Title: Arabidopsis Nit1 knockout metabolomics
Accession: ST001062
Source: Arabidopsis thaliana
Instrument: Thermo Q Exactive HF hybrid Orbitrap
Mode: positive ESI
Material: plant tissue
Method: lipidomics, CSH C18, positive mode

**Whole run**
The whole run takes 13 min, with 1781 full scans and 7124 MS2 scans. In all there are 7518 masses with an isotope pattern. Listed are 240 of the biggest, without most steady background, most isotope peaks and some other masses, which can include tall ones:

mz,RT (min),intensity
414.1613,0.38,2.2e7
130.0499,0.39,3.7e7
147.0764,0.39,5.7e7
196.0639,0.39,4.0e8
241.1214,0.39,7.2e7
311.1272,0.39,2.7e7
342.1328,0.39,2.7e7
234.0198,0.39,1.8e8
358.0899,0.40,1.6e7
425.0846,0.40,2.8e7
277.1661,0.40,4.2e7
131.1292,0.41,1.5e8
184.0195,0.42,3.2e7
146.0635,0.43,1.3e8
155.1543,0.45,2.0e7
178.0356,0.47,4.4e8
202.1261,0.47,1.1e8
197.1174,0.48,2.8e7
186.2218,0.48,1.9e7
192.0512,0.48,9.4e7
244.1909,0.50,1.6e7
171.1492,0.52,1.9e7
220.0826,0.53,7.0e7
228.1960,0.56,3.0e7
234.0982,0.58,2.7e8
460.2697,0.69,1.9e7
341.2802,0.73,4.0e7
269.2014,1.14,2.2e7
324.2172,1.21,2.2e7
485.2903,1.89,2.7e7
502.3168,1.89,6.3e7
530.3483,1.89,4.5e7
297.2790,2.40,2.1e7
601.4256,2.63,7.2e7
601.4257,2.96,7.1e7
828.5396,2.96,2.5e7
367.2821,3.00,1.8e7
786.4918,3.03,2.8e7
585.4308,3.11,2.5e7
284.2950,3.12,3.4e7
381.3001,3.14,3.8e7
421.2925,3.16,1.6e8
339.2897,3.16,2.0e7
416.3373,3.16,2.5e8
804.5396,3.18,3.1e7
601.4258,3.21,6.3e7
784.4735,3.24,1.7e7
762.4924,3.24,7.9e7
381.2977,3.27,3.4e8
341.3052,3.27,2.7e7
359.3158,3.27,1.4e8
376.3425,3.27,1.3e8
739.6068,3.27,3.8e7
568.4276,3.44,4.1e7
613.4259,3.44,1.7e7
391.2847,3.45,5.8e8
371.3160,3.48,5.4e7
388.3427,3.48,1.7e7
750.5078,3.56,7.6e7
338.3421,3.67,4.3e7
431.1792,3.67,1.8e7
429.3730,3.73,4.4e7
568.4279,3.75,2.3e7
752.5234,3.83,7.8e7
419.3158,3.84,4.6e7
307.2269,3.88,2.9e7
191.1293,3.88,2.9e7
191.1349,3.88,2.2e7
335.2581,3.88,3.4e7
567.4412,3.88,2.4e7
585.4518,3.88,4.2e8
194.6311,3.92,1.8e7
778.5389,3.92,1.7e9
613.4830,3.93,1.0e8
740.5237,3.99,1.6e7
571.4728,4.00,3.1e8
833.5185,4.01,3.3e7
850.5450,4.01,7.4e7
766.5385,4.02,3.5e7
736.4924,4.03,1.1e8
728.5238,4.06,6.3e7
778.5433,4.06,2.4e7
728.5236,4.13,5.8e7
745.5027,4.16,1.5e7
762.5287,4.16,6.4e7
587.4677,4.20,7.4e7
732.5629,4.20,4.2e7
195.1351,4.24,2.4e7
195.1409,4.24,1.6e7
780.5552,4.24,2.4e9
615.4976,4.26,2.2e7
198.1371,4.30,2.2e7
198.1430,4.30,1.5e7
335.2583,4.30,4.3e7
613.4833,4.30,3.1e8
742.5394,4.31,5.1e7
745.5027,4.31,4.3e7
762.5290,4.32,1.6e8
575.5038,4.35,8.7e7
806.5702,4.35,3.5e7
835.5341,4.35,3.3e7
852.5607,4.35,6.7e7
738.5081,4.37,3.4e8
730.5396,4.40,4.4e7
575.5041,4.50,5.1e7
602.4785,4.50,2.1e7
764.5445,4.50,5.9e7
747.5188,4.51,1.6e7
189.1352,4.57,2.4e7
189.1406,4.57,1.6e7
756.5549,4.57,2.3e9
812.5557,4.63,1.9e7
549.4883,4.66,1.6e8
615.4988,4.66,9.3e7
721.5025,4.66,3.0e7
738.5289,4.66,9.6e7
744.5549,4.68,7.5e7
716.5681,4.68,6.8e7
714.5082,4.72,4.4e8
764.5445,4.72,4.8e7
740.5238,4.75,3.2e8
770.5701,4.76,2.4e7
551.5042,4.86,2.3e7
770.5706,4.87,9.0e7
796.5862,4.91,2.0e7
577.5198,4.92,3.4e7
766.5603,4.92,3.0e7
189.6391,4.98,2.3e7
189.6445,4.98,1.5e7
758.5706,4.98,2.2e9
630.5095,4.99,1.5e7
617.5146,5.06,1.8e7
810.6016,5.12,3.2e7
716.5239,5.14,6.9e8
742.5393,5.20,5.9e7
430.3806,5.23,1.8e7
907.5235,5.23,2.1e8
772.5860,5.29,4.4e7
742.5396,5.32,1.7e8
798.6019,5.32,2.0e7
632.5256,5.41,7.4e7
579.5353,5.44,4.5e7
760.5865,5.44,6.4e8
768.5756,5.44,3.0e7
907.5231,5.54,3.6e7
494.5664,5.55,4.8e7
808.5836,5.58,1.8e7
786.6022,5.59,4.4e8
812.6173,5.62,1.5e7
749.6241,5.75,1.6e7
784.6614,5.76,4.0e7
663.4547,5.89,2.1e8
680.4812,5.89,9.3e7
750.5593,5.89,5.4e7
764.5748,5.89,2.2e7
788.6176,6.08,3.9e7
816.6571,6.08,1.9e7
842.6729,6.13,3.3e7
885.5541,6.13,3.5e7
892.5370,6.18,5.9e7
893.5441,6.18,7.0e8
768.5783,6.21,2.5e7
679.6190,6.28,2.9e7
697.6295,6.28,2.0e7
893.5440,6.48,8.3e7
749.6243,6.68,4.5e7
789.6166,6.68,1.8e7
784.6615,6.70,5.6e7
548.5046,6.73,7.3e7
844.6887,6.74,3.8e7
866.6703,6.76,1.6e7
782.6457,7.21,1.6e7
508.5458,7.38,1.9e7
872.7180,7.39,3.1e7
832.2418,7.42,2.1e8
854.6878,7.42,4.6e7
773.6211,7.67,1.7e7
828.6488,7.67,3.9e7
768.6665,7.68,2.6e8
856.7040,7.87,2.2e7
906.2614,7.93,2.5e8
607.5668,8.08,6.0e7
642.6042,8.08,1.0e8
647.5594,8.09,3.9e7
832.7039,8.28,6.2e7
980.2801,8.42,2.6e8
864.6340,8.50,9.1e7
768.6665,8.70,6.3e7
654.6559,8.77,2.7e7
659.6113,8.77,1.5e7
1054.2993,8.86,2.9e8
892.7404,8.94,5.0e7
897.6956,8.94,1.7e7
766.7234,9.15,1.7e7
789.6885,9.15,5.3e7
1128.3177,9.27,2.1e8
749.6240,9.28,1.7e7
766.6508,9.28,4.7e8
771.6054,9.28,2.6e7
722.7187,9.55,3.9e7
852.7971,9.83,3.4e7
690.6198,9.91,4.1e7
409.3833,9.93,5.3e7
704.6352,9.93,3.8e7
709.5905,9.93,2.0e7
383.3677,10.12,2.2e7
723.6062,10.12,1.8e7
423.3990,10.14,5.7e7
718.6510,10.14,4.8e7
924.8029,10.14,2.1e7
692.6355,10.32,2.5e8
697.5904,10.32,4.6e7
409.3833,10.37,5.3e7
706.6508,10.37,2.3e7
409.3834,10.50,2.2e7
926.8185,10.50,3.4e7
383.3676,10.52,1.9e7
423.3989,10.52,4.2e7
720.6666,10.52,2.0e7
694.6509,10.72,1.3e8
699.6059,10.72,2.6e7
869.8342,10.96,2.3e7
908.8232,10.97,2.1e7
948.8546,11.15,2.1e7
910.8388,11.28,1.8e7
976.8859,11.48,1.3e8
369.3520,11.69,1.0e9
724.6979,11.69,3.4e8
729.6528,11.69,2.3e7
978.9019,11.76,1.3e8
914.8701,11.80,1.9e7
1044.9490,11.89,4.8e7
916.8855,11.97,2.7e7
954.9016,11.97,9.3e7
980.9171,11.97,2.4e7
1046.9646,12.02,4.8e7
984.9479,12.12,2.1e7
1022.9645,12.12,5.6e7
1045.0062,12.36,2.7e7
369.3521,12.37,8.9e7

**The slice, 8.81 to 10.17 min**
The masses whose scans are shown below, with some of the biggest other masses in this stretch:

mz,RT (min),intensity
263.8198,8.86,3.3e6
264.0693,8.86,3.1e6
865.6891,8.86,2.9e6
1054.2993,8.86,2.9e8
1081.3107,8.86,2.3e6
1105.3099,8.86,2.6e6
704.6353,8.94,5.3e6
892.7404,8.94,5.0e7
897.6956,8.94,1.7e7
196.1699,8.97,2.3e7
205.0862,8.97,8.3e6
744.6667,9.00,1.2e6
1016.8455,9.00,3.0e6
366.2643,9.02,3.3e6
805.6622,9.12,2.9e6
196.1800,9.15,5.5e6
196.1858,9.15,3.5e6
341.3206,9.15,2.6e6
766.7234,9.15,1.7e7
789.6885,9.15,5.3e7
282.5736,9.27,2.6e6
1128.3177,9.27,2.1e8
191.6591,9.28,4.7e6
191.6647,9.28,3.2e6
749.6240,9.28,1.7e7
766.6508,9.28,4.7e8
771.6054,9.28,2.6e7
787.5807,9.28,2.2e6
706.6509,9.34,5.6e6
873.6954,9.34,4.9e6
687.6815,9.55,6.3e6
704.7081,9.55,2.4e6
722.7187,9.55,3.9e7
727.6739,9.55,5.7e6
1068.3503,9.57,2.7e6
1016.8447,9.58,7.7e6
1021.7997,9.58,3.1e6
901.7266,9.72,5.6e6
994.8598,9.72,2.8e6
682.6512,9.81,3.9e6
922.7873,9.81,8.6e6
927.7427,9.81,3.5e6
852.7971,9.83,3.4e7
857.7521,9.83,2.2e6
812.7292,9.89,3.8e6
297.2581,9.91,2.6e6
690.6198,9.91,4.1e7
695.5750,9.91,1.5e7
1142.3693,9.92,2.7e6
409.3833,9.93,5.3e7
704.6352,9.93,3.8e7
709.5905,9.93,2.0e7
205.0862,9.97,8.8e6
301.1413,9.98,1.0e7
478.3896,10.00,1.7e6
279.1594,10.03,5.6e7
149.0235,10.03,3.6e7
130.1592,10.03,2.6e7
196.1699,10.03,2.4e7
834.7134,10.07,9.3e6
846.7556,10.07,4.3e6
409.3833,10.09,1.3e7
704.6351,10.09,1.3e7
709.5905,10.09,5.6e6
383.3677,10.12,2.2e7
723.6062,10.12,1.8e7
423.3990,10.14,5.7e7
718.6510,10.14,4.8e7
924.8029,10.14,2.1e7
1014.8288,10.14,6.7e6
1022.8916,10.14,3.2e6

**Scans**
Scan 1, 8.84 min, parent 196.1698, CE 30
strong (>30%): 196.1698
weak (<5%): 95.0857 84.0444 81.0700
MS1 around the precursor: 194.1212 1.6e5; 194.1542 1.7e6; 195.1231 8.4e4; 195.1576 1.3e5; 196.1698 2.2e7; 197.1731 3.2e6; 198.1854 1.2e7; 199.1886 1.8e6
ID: Composition C12H22NO+; not identified further. Confidence 1.00.
Fragment ions: 81.0700 C6H9+; 84.0444 C4H6NO+; 95.0857 C7H11+; 196.1698 precursor

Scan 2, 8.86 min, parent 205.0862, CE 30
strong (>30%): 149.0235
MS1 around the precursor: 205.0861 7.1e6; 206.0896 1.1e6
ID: Composition C12H13O3+; not identified further. Confidence 1.00.
Structure candidates, most likely first: Monobutyl phthalate, CCCCOC(=O)c1ccccc1C(=O)O as [M+H-H2O]+ 0.11; 4-acetyl-2-prop-2-enoxybenzaldehyde, C=CCOc1cc(C(C)=O)ccc1C=O as [M+H]+ 0.04; other 0.85
Fragment ions: 149.0235 C8H5O3+ (loss of C4H8)

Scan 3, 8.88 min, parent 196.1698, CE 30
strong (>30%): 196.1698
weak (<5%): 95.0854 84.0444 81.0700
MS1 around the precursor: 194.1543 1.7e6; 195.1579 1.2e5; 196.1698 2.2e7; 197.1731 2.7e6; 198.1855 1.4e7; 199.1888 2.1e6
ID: Composition C12H22NO+; not identified further. Confidence 1.00.
Fragment ions: 81.0700 C6H9+; 84.0444 C4H6NO+; 95.0854 C7H11+; 196.1698 precursor

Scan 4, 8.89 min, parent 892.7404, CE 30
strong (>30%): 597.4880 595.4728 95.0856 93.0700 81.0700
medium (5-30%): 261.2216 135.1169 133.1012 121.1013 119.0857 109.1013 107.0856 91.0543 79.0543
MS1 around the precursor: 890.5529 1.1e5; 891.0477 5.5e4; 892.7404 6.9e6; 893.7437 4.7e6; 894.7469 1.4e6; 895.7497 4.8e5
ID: triacylglycerol; TG 54:8; C57H94O6; [M+NH4]+.
Fragment ions: 79.0543 C6H7+; 81.0700 C6H9+; 91.0543 C7H7+; 93.0700 C7H9+; 95.0856 C7H11+; 107.0856 C8H11+; 109.1013 C8H13+; 119.0857 C9H11+; 133.1012 C10H13+; 135.1169 C10H15+; 261.2216 C18H29O+; 595.4728 C39H63O4+; 597.4880 C39H65O4+

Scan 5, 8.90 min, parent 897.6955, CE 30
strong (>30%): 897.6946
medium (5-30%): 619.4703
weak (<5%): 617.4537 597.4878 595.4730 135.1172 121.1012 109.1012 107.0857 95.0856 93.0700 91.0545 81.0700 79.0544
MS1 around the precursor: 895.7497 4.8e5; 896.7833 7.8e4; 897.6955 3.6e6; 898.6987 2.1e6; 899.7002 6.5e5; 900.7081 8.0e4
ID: Elutes with scan 4, and together they fit one molecule, C57H94O6, as [M+NH4]+ there and [M+Na]+ here. The ion is then C57H94NaO6+.
Fragment ions: 79.0544 C6H7+; 81.0700 C6H9+; 91.0545 C7H7+; 93.0700 C7H9+; 95.0856 C7H11+; 107.0857 C8H11+; 109.1012 C8H13+; 135.1172 C10H15+; 595.4730 C39H63O4+; 597.4878 C39H65O4+; 617.4537 C39H62NaO4+; 619.4703 C39H64NaO4+; 897.6946 precursor

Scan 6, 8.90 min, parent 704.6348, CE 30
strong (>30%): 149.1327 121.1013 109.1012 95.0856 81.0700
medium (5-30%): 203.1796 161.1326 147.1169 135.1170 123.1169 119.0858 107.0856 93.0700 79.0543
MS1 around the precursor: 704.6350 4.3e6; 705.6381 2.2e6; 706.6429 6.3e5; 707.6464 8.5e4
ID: Ion C48H82NO2+, likely [M+NH4]+ of C48H78O2; structure open. Confidence 0.89.
Structure candidates for C48H78O2 [M+NH4]+, most likely first: CCC=CCC=CCC=CCCCCCCCC(=O)OC1CCC23CC24CCC2(C)C(C(C)CCC=C(C)C)CCC2(C)C4CCC3C1(C)C 0.10; C=C(C)C1CCC2(C)CCC3(C)C(CCC4C5(C)CCC(OC(=O)CCCCCCCC=CCC=CCC=CCC)C(C)(C)C5CCC43C)C12 0.10; CCC=CCC=CCC=CCCCCCCCC(=O)OC1CCC2(C)C3=C(CCC2C1(C)C)C1(C)CCC(C(C)CCC=C(C)C)C1(C)CC3 0.08; other 0.72
Fragment ions: 79.0543 C6H7+; 81.0700 C6H9+; 93.0700 C7H9+; 95.0856 C7H11+; 107.0856 C8H11+; 109.1012 C8H13+; 119.0858 C9H11+; 123.1169 C9H15+; 135.1170 C10H15+; 147.1169 C11H15+; 149.1327 C11H17+; 161.1326 C12H17+; 203.1796 C15H23+

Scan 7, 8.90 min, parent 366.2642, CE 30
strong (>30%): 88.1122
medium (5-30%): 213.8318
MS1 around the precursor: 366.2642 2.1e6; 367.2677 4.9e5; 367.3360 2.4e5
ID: Best ion formula, uncertain: C21H36NO4+. Confidence 0.82.
Fragment ions: 88.1122 C5H14N+

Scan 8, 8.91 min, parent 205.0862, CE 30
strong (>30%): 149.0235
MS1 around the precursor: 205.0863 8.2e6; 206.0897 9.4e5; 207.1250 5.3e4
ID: Composition C12H13O3+; not identified further. Confidence 1.00.
Fragment ions: 149.0235 C8H5O3+ (loss of C4H8)

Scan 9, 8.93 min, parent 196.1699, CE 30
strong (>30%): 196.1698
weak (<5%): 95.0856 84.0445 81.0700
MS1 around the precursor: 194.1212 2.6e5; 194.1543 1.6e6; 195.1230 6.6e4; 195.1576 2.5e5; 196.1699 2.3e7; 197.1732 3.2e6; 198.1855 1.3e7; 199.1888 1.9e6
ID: Composition C12H22NO+; not identified further. Confidence 1.00.
Fragment ions: 81.0700 C6H9+; 84.0445 C4H6NO+; 95.0856 C7H11+; 196.1698 precursor

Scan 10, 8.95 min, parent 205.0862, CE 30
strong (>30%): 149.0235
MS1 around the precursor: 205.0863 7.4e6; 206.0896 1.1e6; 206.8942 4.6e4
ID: Composition C12H13O3+; not identified further. Possibly formed in the source. Confidence 1.00.
Fragment ions: 149.0235 C8H5O3+ (loss of C4H8)

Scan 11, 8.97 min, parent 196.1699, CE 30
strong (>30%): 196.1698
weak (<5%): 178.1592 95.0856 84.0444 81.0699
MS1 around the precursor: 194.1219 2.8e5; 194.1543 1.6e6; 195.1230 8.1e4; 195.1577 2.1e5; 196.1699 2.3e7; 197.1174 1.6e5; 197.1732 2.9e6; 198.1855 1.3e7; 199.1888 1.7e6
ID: Composition C12H22NO+; not identified further. Confidence 0.99.
Fragment ions: 81.0699 C6H9+; 84.0444 C4H6NO+; 95.0856 C7H11+; 178.1592 C12H20N+ (loss of H2O); 196.1698 precursor

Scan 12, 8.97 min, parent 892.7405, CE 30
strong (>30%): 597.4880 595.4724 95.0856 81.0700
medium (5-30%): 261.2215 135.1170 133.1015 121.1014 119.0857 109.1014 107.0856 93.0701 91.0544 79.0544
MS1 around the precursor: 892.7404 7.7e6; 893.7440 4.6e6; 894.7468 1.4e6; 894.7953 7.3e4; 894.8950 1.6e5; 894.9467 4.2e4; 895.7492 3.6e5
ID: [M+NH4]+ of TG 54:8, C57H94O6 (rule-based lipid annotation).
Fragment ions: 79.0544 C6H7+; 81.0700 C6H9+; 91.0544 C7H7+; 93.0701 C7H9+; 95.0856 C7H11+; 107.0856 C8H11+; 109.1014 C8H13+; 119.0857 C9H11+; 133.1015 C10H13+; 135.1170 C10H15+; 261.2215 C18H29O+; 595.4724 C39H63O4+; 597.4880 C39H65O4+

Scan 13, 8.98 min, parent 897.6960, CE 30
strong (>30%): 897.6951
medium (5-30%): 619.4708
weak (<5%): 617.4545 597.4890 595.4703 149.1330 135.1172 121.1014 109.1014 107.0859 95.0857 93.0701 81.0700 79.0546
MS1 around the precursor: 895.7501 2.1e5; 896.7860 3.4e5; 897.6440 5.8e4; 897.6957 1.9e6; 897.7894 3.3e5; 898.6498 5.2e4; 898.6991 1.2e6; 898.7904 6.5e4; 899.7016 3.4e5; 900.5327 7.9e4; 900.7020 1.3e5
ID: Appears at about the same time as scan 4, and the two masses fit one molecule, C57H94O6, as [M+NH4]+ there and [M+Na]+ here. So this ion is probably C57H94NaO6+.
Fragment ions: 79.0546 C6H7+; 81.0700 C6H9+; 93.0701 C7H9+; 95.0857 C7H11+; 107.0859 C8H11+; 109.1014 C8H13+; 135.1172 C10H15+; 149.1330 C11H17+; 595.4703 C37H64NaO4+; 597.4890 C39H65O4+; 617.4545 C39H62NaO4+; 619.4708 C39H64NaO4+; 897.6951 precursor

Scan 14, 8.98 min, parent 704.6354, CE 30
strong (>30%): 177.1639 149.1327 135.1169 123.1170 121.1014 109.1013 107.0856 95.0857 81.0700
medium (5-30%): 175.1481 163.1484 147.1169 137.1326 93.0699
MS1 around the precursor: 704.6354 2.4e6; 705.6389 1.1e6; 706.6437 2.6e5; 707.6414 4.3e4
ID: Ion C48H82NO2+, likely [M+NH4]+ of C48H78O2; structure open. Confidence 0.90.
Structure candidates for C48H78O2 [M+NH4]+, most likely first: CCC=CCC=CCC=CCCCCCCCC(=O)OC1CCC23CC24CCC2(C)C(C(C)CCC=C(C)C)CCC2(C)C4CCC3C1(C)C 0.10; C=C(C)C1CCC2(C)CCC3(C)C(CCC4C5(C)CCC(OC(=O)CCCCCCCC=CCC=CCC=CCC)C(C)(C)C5CCC43C)C12 0.10; CCC=CCC=CCC=CCCCCCCCC(=O)OC1CCC2(C)C3=C(CCC2C1(C)C)C1(C)CCC(C(C)CCC=C(C)C)C1(C)CC3 0.08; other 0.72
Fragment ions: 81.0700 C6H9+; 93.0699 C7H9+; 95.0857 C7H11+; 107.0856 C8H11+; 109.1013 C8H13+; 123.1170 C9H15+; 135.1169 C10H15+; 137.1326 C10H17+; 147.1169 C11H15+; 149.1327 C11H17+; 163.1484 C12H19+; 175.1481 C13H19+; 177.1639 C13H21+

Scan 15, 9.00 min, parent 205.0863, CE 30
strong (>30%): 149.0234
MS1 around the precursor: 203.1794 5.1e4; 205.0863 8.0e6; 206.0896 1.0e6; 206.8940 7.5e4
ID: Composition C12H13O3+; not identified further. Possibly formed in the source. Confidence 0.97.
Fragment ions: 149.0234 C8H5O3+ (loss of C4H8)

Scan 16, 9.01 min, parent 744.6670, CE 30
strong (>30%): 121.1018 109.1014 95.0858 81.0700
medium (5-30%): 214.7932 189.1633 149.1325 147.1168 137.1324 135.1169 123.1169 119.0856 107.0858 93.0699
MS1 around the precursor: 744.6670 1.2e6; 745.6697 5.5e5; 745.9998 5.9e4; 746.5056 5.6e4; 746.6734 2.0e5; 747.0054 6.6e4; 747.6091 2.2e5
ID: Best ion formula, uncertain: C51H86NO2+. Confidence 0.70.
Fragment ions: 81.0700 C6H9+; 93.0699 C7H9+; 95.0858 C7H11+; 107.0858 C8H11+; 109.1014 C8H13+; 119.0856 C9H11+; 123.1169 C9H15+; 135.1169 C10H15+; 137.1324 C10H17+; 147.1168 C11H15+; 149.1325 C11H17+; 189.1633 C14H21+

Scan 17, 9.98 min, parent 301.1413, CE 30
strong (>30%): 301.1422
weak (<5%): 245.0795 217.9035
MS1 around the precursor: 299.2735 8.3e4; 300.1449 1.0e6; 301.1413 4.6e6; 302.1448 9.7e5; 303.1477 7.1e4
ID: Composition C16H22NaO4+; not identified further. Confidence 0.99.
Structure candidates for C16H22O4 [M+Na]+, most likely first: Dibutyl phthalate, CCCCOC(=O)c1ccccc1C(=O)OCCCC 0.11; other 0.89
Fragment ions: 245.0795 C12H14NaO4+ (loss of C4H8); 301.1422 precursor

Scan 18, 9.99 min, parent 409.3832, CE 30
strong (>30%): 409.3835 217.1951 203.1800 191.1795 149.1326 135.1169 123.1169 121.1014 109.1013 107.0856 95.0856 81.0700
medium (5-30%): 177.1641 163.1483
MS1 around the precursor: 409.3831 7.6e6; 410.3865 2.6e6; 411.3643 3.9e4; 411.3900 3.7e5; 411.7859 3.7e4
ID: Composition C30H49+; not identified further. Confidence 1.00.
Fragment ions: 81.0700 C6H9+; 95.0856 C7H11+; 107.0856 C8H11+; 109.1013 C8H13+; 123.1169 C9H15+; 135.1169 C10H15+; 149.1326 C11H17+; 163.1483 C12H19+; 177.1641 C13H21+; 191.1795 C14H23+; 203.1800 C15H23+; 217.1951 C16H25+; 409.3835 precursor

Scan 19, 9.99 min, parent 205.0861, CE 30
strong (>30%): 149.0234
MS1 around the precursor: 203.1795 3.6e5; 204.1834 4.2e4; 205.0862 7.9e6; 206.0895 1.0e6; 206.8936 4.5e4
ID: Composition C12H13O3+; not identified further. Confidence 0.97.
Fragment ions: 149.0234 C8H5O3+ (loss of C4H8)

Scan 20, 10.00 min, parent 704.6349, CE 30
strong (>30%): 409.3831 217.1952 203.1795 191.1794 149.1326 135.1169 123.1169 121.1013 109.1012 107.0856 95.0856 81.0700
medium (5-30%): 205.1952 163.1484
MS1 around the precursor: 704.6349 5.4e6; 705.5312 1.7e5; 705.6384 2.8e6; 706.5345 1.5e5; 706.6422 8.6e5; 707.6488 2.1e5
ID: Ion C48H82NO2+, likely [M+NH4]+ of C48H78O2; structure open. Confidence 0.91.
Structure candidates for C48H78O2 [M+NH4]+, most likely first: CCC=CCC=CCC=CCCCCCCCC(=O)OC1CCC23CC24CCC2(C)C(C(C)CCC=C(C)C)CCC2(C)C4CCC3C1(C)C 0.11; C=C(C)C1CCC2(C)CCC3(C)C(CCC4C5(C)CCC(OC(=O)CCCCCCCC=CCC=CCC=CCC)C(C)(C)C5CCC43C)C12 0.11; CCC=CCC=CCC=CCCCCCCCC(=O)OC1CCC2(C)C3=C(CCC2C1(C)C)C1(C)CCC(C(C)CCC=C(C)C)C1(C)CC3 0.08; other 0.70
Fragment ions: 81.0700 C6H9+; 95.0856 C7H11+; 107.0856 C8H11+; 109.1012 C8H13+; 123.1169 C9H15+; 135.1169 C10H15+; 149.1326 C11H17+; 163.1484 C12H19+; 191.1794 C14H23+; 203.1795 C15H23+; 205.1952 C15H25+; 217.1952 C16H25+; 409.3831 C30H49+

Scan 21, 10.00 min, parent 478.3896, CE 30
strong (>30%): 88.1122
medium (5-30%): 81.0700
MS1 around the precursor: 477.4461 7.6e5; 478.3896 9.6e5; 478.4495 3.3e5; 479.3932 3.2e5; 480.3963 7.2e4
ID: Composition C29H52NO4+; not identified further. Confidence 0.99.
Fragment ions: 81.0700 C6H9+; 88.1122 C5H14N+

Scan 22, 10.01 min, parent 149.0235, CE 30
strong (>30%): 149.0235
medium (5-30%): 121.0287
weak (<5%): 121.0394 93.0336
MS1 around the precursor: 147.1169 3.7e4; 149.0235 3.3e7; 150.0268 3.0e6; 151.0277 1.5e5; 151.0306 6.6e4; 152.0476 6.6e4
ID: Composition C8H5O3+; not identified further. Confidence 1.00.
Fragment ions: 93.0336 C6H5O+ (loss of C2O2); 121.0287 C7H5O2+ (loss of CO); 149.0235 precursor

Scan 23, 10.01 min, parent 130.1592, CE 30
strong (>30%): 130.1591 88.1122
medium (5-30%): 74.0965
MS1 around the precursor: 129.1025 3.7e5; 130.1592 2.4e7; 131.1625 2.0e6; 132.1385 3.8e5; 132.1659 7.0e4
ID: Composition C8H20N+; not identified further. Confidence 1.00. Class: Organonitrogen compounds.
Fragment ions: 74.0965 C4H12N+ (loss of C4H8); 88.1122 C5H14N+ (loss of C3H6); 130.1591 precursor

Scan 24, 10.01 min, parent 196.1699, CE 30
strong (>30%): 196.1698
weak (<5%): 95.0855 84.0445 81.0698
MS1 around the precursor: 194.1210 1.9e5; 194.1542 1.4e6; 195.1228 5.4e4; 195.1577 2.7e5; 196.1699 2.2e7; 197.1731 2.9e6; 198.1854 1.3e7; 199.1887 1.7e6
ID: Composition C12H22NO+; not identified further. Confidence 1.00.
Fragment ions: 81.0698 C6H9+; 84.0445 C4H6NO+; 95.0855 C7H11+; 196.1698 precursor

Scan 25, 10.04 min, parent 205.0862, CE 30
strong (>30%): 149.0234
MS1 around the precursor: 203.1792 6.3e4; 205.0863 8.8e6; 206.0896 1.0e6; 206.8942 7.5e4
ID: Composition C12H13O3+; not identified further. Confidence 0.97.
Fragment ions: 149.0234 C8H5O3+ (loss of C4H8)

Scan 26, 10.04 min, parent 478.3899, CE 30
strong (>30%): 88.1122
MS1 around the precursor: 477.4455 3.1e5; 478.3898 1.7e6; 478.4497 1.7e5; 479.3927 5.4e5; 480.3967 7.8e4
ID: Composition C29H52NO4+; not identified further. Confidence 0.99.
Fragment ions: 88.1122 C5H14N+

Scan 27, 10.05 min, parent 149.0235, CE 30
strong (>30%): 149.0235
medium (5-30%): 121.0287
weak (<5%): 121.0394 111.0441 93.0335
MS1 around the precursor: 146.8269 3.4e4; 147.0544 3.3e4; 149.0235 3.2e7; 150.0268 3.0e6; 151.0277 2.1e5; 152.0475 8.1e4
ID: Composition C8H5O3+; not identified further. Confidence 1.00.
Fragment ions: 93.0335 C6H5O+ (loss of C2O2); 121.0287 C7H5O2+ (loss of CO); 149.0235 precursor

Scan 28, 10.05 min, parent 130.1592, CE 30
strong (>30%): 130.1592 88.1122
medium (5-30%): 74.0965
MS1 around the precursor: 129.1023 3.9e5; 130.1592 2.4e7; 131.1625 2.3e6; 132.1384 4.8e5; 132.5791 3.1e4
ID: Composition C8H20N+; not identified further. Confidence 1.00.
Fragment ions: 74.0965 C4H12N+ (loss of C4H8); 88.1122 C5H14N+ (loss of C3H6); 130.1592 precursor

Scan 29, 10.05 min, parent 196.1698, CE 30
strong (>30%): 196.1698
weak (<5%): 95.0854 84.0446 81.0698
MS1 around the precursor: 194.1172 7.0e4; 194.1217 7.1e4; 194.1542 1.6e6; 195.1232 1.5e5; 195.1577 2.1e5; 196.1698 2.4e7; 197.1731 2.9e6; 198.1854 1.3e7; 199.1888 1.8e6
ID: Composition C12H22NO+; not identified further. Confidence 1.00.
Fragment ions: 81.0698 C6H9+; 84.0446 C4H6NO+; 95.0854 C7H11+; 196.1698 precursor

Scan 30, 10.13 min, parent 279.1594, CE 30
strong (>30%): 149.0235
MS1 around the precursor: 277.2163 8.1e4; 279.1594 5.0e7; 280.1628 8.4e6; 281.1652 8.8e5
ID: [M+H]+ of C16H22O4; a weak lead is Dibutyl phthalate, CCCCOC(=O)c1ccccc1C(=O)OCCCC or something close to it. Confidence 0.61. Class: Benzene and substituted derivatives.
Structure candidates for C16H22O4 [M+H]+, most likely first: Dibutyl phthalate, CCCCOC(=O)c1ccccc1C(=O)OCCCC 0.47; Diisobutyl phthalate, CC(C)COC(=O)c1ccccc1C(=O)OCC(C)C 0.06; Octyl hydrogen phthalate, CCCCCCCCOC(=O)c1ccccc1C(=O)O 0.05; other 0.42
Fragment ions: 149.0235 C8H5O3+

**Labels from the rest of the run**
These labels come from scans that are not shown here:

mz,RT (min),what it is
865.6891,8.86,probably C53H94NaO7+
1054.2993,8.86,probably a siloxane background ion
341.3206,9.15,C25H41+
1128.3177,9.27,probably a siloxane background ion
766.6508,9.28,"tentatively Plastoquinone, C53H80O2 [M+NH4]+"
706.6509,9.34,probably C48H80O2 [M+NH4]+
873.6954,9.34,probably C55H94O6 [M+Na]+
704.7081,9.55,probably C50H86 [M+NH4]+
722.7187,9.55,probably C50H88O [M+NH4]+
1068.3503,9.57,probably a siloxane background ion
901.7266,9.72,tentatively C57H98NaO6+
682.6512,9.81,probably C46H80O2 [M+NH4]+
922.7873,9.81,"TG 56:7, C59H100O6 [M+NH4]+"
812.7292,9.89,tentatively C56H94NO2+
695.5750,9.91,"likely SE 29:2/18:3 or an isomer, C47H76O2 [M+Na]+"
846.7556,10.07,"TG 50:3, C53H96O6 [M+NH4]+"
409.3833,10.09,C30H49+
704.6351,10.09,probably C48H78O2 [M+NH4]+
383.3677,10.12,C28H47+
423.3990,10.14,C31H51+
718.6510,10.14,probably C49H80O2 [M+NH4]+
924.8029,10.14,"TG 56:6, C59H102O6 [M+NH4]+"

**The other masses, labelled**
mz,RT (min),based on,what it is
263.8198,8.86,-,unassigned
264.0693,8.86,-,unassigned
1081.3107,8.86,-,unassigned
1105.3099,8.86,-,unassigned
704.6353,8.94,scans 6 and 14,probably C48H78O2 [M+NH4]+
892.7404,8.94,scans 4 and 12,"TG 54:8, C57H94O6 [M+NH4]+"
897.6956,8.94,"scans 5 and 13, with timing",probably [M+Na]+ of the molecule that gives 892.7404 (TG 54:8)
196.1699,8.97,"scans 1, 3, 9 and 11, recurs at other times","C12H22NO+ (perhaps background, or a peak's tail)"
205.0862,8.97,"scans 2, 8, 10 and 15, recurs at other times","C12H13O3+ (perhaps background, or a peak's tail)"
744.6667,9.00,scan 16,tentatively C51H86NO2+
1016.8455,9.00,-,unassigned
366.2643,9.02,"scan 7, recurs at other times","tentatively C21H36NO4+ (perhaps background, or a peak's tail)"
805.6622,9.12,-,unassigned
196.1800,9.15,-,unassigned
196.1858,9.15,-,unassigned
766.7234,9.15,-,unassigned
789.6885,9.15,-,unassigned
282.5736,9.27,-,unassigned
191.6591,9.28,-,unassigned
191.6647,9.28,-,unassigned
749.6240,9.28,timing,probably [M+H]+ of the molecule that gives 766.6508 (tentatively Plastoquinone)
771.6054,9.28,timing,probably [M+Na]+ of the molecule that gives 766.6508 (tentatively Plastoquinone)
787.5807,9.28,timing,probably [M+K]+ of the molecule that gives 766.6508 (tentatively Plastoquinone)
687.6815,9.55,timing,probably [M+H-H2O]+ of the molecule that gives 722.7187 (C50H88O)
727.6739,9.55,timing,probably [M+Na]+ of the molecule that gives 722.7187 (C50H88O)
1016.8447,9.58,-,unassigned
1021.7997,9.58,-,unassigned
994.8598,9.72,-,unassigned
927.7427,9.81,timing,probably [M+Na]+ of the molecule that gives 922.7873 (TG 56:7)
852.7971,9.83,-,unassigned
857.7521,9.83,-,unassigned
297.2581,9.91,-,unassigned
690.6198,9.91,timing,probably [M+NH4]+ of the molecule that gives 695.5750 (likely SE 29:2/18:3 or an isomer)
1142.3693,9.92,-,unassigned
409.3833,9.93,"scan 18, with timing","C30H49+, probably an in-source fragment of the molecule that gives 704.6352 (C48H78O2)"
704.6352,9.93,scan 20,probably C48H78O2 [M+NH4]+
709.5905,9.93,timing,probably [M+Na]+ of the molecule that gives 704.6352 (C48H78O2)
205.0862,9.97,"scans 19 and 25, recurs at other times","C12H13O3+ (perhaps background, or a peak's tail)"
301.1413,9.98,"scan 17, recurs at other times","C16H22NaO4+ (perhaps background, or a peak's tail)"
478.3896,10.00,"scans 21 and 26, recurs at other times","C29H52NO4+ (perhaps background, or a peak's tail)"
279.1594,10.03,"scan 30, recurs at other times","tentatively Dibutyl phthalate or an isomer, C16H22O4 [M+H]+, usually a lab contaminant (perhaps background, or a peak's tail)"
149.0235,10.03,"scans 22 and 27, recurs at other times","C8H5O3+ (perhaps background, or a peak's tail)"
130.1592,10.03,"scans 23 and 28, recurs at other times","C8H20N+ (perhaps background, or a peak's tail)"
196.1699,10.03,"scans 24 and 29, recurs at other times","C12H22NO+ (perhaps background, or a peak's tail)"
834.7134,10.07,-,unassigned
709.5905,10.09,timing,probably [M+Na]+ of the molecule that gives 704.6351 (C48H78O2)
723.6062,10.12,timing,probably [M+Na]+ of the molecule that gives 718.6510 (C49H80O2)
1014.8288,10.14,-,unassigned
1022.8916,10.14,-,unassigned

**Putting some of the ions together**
- At 8.94 min, 2 masses probably come from one molecule, TG 54:8 (C57H94O6): 892.7404 [M+NH4]+ and 897.6956 [M+Na]+.
- At 9.28 min, 4 masses probably come from one molecule, tentatively Plastoquinone (C53H80O2): 766.6508 [M+NH4]+, 749.6240 [M+H]+, 771.6054 [M+Na]+ and 787.5807 [M+K]+.
- At 9.55 min, 3 masses probably come from one molecule, C50H88O: 722.7187 [M+NH4]+, 727.6739 [M+Na]+ and 687.6815 [M+H-H2O]+.
- At 9.81 min, 2 masses probably come from one molecule, TG 56:7 (C59H100O6): 922.7873 [M+NH4]+ and 927.7427 [M+Na]+.
- At 9.91 min, 2 masses probably come from one molecule, likely SE 29:2/18:3 or an isomer (C47H76O2): 695.5750 [M+Na]+ and 690.6198 [M+NH4]+.
- At 9.93 min, 3 masses probably come from one molecule, C48H78O2: 704.6352 [M+NH4]+, 709.5905 [M+Na]+ and 409.3833 fragment.
- At 10.09 min, 2 masses probably come from one molecule, C48H78O2: 704.6351 [M+NH4]+ and 709.5905 [M+Na]+.
- At 10.14 min, 2 masses probably come from one molecule, C49H80O2: 718.6510 [M+NH4]+ and 723.6062 [M+Na]+.